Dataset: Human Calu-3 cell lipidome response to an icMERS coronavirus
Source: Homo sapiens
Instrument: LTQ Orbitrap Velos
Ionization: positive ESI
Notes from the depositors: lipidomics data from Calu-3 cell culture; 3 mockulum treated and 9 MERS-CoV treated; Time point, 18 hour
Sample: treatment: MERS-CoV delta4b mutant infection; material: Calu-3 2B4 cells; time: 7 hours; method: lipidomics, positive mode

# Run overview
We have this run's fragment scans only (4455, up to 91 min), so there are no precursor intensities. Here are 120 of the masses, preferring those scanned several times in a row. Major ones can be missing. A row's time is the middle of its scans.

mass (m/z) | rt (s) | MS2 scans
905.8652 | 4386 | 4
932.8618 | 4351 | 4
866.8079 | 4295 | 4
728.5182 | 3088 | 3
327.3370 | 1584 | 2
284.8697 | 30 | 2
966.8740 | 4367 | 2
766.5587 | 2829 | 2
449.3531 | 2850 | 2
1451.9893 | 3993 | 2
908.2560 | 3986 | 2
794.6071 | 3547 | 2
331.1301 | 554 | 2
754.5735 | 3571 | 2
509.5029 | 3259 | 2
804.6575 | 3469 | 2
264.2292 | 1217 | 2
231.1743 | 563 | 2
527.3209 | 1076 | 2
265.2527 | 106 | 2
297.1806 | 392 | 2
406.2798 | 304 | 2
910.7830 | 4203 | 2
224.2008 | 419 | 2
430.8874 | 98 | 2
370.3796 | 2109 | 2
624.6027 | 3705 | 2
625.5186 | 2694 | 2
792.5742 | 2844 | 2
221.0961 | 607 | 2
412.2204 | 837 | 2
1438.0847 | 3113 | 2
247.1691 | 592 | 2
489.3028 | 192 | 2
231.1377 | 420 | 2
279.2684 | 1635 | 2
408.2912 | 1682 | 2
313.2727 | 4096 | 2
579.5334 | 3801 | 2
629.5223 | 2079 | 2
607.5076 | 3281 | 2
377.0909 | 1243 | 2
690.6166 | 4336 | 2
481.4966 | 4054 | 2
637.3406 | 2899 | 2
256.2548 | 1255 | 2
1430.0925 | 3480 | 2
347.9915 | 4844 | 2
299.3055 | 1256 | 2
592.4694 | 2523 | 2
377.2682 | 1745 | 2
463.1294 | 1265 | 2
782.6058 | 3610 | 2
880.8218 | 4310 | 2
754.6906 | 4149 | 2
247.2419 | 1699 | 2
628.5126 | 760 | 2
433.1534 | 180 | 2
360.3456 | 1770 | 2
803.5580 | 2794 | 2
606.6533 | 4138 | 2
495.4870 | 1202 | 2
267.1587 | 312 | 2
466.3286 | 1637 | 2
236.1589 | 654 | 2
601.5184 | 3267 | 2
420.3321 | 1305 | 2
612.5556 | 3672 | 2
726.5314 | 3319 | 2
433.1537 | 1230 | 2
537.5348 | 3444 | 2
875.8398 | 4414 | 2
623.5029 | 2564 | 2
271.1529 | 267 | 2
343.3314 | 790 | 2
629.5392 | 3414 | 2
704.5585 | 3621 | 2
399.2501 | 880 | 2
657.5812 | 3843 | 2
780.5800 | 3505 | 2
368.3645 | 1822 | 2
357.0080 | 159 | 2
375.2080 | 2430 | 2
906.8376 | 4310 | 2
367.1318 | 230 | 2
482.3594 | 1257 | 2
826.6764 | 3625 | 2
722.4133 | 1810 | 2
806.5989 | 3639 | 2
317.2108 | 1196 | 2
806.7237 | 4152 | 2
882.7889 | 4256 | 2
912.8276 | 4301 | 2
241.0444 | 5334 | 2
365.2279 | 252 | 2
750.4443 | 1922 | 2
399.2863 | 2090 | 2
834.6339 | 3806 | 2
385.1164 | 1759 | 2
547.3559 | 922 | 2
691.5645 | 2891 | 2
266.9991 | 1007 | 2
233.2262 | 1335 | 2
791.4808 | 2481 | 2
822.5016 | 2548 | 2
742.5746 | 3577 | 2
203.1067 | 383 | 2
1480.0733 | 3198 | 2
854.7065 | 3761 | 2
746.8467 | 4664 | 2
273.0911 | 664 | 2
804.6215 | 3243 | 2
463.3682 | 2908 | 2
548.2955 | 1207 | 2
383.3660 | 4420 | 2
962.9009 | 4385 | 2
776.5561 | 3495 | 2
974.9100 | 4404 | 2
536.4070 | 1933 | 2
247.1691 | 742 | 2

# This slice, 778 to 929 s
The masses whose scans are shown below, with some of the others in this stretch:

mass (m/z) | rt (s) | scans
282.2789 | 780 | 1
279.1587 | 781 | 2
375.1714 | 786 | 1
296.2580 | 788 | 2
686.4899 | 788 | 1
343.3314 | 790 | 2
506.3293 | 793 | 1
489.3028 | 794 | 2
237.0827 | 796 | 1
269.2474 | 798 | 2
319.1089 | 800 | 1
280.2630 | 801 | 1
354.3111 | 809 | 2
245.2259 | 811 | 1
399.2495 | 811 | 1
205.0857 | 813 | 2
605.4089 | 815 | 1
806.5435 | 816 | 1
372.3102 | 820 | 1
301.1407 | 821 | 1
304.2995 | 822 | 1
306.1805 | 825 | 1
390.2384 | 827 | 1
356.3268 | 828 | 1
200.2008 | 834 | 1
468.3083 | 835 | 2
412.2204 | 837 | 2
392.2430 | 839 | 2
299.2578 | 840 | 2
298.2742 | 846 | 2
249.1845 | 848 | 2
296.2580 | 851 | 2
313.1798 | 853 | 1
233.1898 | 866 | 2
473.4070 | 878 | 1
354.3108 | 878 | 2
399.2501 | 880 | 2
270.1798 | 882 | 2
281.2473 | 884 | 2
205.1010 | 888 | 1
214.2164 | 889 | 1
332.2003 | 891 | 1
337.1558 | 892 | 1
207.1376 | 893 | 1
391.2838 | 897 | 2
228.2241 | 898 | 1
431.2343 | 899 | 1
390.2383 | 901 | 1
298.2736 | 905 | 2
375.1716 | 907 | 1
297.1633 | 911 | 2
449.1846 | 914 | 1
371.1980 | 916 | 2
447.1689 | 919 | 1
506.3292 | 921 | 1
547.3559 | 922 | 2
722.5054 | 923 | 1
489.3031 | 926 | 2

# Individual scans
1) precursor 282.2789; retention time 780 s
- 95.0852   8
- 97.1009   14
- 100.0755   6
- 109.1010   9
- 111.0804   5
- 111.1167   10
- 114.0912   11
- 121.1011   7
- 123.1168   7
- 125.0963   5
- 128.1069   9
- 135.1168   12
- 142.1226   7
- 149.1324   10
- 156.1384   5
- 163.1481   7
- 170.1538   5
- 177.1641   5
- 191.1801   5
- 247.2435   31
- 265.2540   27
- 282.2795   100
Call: The ion is C18H36NO+. (p = 0.99).
Peak formulas, by exact mass:
  282.2795 precursor
  170.1538 C10H20NO+
  156.1384 C9H18NO+
  149.1324 C11H17+
  142.1226 C8H16NO+
  135.1168 C10H15+
  128.1069 C7H14NO+
  125.0963 C8H13O+
  123.1168 C9H15+
  121.1011 C9H13+
  114.0912 C6H12NO+
  111.1167 C8H15+
  111.0804 C7H11O+
  109.1010 C8H13+
  100.0755 C5H10NO+
  97.1009 C7H13+
  95.0852 C7H11+

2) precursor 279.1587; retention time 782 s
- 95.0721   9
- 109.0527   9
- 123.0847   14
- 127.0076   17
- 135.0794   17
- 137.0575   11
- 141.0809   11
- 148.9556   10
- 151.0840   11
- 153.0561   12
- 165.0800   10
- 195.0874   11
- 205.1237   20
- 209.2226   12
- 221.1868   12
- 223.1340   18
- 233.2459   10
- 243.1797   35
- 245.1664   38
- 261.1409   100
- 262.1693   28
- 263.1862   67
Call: The ion is C16H23O4+. This scan alone may not settle the call. Much of the strong signal is not assigned to this ion.

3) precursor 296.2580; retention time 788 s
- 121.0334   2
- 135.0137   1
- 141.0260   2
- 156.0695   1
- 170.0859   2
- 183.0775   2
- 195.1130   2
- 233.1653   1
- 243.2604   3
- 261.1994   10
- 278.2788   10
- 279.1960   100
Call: The ion is C18H34NO2+. This scan alone may not settle the call. Much of the strong signal is not assigned to this ion.

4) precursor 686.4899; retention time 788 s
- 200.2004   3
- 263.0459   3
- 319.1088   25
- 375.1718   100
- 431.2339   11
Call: Ranked ion formulas (unconfirmed): C41H69NO5P+ 0.33.

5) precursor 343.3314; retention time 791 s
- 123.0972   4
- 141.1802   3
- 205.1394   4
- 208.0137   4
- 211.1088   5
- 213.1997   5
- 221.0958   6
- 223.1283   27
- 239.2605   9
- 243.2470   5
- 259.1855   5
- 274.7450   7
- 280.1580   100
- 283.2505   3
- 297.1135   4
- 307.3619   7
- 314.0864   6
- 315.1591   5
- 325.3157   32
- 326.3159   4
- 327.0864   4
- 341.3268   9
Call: Best ion formula, uncertain: C20H43N2O2+. This scan alone may not settle the call. Much of the strong signal is not assigned to this ion.

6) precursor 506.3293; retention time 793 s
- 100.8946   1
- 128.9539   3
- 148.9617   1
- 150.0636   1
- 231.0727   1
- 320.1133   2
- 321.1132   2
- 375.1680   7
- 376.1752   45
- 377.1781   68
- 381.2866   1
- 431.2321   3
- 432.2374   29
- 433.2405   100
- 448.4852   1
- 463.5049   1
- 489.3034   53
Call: Ranked ion formulas (unconfirmed): C23H49NNaO9+ 0.08. Mass differences fit NH3 to 489.3034.

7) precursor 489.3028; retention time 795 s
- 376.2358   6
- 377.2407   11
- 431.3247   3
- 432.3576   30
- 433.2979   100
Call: Best ion formula, uncertain: C29H44O4P+. The selected precursor is its M+2 isotope peak.

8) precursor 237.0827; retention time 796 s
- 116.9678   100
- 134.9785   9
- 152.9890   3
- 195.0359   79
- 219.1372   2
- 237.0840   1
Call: Reads as inorganic or metal-containing ion. (p = 0.93)

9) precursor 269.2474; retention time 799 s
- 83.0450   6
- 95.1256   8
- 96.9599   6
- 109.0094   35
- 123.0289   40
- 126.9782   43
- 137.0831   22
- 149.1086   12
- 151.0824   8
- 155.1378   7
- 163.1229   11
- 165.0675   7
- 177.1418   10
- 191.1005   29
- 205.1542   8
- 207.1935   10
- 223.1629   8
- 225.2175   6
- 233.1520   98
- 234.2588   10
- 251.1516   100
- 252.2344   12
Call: The ion is C17H33O2+. This scan alone may not settle the call. Much of the strong signal is not assigned to this ion.

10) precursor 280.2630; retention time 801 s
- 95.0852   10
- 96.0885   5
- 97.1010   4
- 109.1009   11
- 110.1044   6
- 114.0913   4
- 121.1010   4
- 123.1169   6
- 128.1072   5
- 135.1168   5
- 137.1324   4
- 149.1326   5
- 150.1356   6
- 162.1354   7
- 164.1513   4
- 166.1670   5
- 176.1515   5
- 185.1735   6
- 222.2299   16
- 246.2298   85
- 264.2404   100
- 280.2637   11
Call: The ion is C18H34NO+. This scan alone may not settle the call. Much of the strong signal is not assigned to this ion.

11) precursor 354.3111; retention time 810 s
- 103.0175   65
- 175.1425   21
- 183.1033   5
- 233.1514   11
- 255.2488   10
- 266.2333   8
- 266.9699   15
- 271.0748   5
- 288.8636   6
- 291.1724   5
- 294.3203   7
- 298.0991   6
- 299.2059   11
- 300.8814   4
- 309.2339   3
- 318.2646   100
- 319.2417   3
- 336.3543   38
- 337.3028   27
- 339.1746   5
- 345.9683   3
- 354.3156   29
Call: Reads as siloxane background ion. This scan alone may not settle the call. (p = 0.93)

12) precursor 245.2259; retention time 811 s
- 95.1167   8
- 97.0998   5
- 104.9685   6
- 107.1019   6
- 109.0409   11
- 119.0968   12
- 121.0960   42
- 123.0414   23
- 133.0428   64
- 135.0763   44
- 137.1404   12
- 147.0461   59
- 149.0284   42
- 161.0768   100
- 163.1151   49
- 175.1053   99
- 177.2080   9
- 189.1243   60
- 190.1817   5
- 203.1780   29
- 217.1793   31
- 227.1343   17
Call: The ion is C18H29+. This scan alone may not settle the call. Much of the strong signal is not assigned to this ion.

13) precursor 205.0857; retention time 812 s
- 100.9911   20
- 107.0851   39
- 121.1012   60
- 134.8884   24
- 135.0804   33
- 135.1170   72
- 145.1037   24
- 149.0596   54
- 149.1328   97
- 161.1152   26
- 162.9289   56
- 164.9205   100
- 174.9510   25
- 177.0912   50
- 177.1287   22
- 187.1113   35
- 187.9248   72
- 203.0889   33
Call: The ion is C12H13O3+. This scan alone may not settle the call.

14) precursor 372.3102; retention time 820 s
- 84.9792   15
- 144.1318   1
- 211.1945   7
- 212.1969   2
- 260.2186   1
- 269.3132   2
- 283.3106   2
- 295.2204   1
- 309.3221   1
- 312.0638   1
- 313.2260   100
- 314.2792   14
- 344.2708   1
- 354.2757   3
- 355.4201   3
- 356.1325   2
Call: The ion is C21H42NO4+.

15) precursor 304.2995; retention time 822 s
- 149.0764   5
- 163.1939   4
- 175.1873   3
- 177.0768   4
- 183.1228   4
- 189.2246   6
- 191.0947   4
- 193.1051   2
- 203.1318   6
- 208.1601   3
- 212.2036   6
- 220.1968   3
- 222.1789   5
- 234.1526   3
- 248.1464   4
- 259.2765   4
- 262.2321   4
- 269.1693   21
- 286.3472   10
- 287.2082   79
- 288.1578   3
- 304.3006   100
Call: The ion is C21H38N+. This scan alone may not settle the call. Much of the strong signal is not assigned to this ion.

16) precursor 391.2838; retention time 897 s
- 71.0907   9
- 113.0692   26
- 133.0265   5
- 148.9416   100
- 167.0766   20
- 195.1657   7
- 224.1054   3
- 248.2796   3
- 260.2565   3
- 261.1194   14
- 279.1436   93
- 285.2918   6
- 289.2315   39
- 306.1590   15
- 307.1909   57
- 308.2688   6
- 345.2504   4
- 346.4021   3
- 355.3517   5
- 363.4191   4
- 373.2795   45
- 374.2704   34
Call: Best ion formula, uncertain: C24H39O4+. Much of the strong signal is not assigned to this ion.

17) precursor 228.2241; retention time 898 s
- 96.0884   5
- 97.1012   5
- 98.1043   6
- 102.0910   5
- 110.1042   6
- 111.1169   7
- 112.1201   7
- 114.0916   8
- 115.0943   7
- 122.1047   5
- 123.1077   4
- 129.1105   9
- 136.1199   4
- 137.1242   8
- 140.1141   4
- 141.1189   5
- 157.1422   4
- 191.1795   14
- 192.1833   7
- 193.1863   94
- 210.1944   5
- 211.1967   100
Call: Mass differences fit NH3 to 211.1967, H2O + NH3 to 193.1863.

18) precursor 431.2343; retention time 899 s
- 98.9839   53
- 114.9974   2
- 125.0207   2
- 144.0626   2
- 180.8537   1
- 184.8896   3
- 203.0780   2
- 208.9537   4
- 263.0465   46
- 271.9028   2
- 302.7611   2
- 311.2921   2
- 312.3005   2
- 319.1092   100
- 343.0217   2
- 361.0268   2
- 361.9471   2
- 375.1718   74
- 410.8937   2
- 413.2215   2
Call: Ranked ion formulas (unconfirmed): C25H36O4P+ 0.47. Mass differences fit C4H8 to 375.1718.

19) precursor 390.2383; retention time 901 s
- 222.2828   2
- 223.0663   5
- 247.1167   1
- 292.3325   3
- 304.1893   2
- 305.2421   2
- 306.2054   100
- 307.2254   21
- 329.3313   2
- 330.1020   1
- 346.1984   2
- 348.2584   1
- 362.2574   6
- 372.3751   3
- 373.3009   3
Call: Best ion formula, uncertain: C21H32N3O4+. This scan alone may not settle the call. (p = 0.85).
Peak formulas, by exact mass:
  306.2054 C18H28NO3+

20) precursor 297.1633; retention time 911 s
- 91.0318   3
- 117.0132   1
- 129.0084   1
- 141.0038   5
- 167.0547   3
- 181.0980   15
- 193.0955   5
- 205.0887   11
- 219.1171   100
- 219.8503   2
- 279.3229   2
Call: The ion is C23H21+. This scan alone may not settle the call. (p = 0.93).
Peak formulas, by exact mass:
  219.1171 C17H15+

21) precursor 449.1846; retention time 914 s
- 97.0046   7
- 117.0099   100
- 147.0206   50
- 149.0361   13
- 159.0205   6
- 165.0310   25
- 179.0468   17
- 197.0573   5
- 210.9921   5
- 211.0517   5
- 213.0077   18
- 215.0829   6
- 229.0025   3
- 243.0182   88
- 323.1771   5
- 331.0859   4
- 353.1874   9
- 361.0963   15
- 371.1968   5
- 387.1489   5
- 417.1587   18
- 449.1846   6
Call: Best ion formula, uncertain: C20H35O7P2+. (p = 0.58).
Peak formulas, by exact mass:
  449.1846 precursor
  417.1587 C19H31O6P2+
  387.1489 C18H29O5P2+
  361.0963 C15H23O6P2+
  353.1874 C19H30O4P+
  323.1771 C18H28O3P+
  243.0182 C6H13O6P2+
  215.0829 C10H16O3P+
  213.0077 C5H11O5P2+
  211.0517 C10H12O3P+
  210.9921 C5H9O5P2+
  179.0468 C6H12O4P+
  165.0310 C5H10O4P+
  159.0205 C6H8O3P+
  149.0361 C5H10O3P+
  147.0206 C5H8O3P+
  97.0046 CH6O3P+

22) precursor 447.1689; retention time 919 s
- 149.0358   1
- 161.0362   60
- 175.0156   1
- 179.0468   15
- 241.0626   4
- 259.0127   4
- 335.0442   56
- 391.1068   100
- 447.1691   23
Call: Ranked ion formulas (unconfirmed): C20H33O7P2+ 0.41; C25H29NaO4P+ 0.10. Mass differences fit C4H8 to 391.1068.

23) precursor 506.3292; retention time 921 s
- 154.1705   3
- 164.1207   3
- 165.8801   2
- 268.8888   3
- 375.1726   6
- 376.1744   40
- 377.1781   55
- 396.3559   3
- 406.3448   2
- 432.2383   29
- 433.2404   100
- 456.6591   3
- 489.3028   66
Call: Ranked ion formulas (unconfirmed): C29H48NO4S+ 0.53; C32H45ClN3+ 0.13. If C29H48NO4S+: fragment formulas: 489.3028 C29H45O4S+, 433.2404 C25H37O4S+, 377.1781 C21H29O4S+. Mass differences fit NH3 to 489.3028.

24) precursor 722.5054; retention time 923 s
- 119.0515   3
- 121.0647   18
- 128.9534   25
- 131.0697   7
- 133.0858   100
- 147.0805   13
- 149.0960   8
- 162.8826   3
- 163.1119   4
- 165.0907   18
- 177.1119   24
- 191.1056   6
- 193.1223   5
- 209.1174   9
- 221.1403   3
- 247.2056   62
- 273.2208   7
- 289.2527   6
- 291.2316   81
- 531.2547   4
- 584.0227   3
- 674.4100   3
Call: Tentatively CCCCCCCCCc1ccc(OCCOCCOCCOCCOCCOCCOCCOCCOCCOCCOCCO)cc1 or a related isomer (C37H68O12, [M+NH4]+). (p = 0.53).
Structure candidates for C37H68O12 [M+NH4]+, most likely first:
  CCCCCCCCCc1ccc(OCCOCCOCCOCCOCCOCCOCCOCCOCCOCCOCCO)cc1 39%
  CCCCCCC(C)(C)c1ccc(OCCOCCOCCOCCOCCOCCOCCOCCOCCOCCOCCO)cc1 5%
  CCC(C)CCC(CC)c1ccc(OCCOCCOCCOCCOCCOCCOCCOCCOCCOCCOCCO)cc1 5%
  CCCCCC(C)(CC)c1ccc(OCCOCCOCCOCCOCCOCCOCCOCCOCCOCCOCCO)cc1 4%
  something else 47%
Peak formulas, by exact mass:
  291.2316 C19H31O2+
  289.2527 C20H33O+
  273.2208 C19H29O+
  247.2056 C17H27O+
  209.1174 C12H17O3+
  193.1223 C12H17O2+
  191.1056 C12H15O2+
  177.1119 C8H17O4+
  165.0907 C10H13O2+
  149.0960 C10H13O+
  147.0805 C10H11O+
  133.0858 C6H13O3+
  131.0697 C6H11O3+
  121.0647 C8H9O+

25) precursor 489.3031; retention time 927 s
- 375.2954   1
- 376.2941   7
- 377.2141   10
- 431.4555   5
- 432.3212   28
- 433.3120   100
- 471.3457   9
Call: Best ion formula, uncertain: C29H44O4P+. The selected precursor is its M+2 isotope peak.

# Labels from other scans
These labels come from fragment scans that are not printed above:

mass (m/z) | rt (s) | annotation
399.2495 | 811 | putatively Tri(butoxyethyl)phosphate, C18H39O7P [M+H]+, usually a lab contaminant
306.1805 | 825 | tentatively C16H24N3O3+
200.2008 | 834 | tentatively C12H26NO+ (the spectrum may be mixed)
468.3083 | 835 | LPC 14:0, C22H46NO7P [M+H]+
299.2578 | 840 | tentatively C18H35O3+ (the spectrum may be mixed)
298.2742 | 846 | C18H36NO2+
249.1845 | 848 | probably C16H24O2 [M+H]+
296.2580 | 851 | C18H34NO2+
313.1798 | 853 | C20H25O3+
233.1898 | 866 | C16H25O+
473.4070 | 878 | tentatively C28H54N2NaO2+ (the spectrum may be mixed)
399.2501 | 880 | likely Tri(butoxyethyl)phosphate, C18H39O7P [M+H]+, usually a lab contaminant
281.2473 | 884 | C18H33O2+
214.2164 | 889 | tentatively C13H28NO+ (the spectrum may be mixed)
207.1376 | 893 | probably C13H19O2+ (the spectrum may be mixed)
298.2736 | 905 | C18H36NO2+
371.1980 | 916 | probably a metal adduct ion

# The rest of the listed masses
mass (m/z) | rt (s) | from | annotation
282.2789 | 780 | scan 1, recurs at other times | C18H36NO+ (perhaps background, or a peak's tail)
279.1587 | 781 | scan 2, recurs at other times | probably C16H23O4+ (the spectrum may be mixed) (perhaps background, or a peak's tail)
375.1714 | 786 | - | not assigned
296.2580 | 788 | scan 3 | probably C18H34NO2+ (the spectrum may be mixed)
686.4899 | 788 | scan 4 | not assigned
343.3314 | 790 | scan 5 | tentatively C20H43N2O2+ (the spectrum may be mixed)
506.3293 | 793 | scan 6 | not assigned
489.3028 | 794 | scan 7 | perhaps an isotope peak of C29H44O4P+
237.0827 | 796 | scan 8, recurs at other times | probably an inorganic or metal-containing ion (perhaps background, or a peak's tail)
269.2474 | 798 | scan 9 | probably C17H33O2+ (the spectrum may be mixed)
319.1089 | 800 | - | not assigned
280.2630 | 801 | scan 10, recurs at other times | probably C18H34NO+ (the spectrum may be mixed) (perhaps background, or a peak's tail)
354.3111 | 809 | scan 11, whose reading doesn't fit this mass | not assigned
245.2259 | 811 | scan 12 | probably C18H29+ (the spectrum may be mixed)
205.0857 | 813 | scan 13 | probably C12H13O3+
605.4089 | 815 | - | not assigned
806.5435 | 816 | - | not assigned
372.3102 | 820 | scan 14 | probably C21H42NO4+
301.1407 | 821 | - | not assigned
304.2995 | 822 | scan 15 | probably C21H38N+ (the spectrum may be mixed)
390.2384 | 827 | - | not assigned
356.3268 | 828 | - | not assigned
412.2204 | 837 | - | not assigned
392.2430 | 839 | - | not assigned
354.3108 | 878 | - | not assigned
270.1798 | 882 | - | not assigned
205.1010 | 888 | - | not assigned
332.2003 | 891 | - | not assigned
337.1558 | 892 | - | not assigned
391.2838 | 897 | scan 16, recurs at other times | tentatively C24H39O4+ (the spectrum may be mixed) (perhaps background, or a peak's tail)
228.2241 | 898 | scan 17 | not assigned
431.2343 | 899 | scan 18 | not assigned
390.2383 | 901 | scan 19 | tentatively C21H32N3O4+
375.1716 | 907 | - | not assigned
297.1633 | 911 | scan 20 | probably C23H21+
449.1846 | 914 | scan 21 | tentatively C20H35O7P2+
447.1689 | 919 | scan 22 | not assigned
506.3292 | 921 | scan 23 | not assigned
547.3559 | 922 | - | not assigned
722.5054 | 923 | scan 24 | tentatively CCCCCCCCCc1ccc(OCCOCCOCCOCCOCCOCCOCCOCCOCCOCCOCCO)cc1 or an isomer, C37H68O12 [M+NH4]+, usually a lab contaminant
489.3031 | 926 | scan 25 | perhaps an isotope peak of C29H44O4P+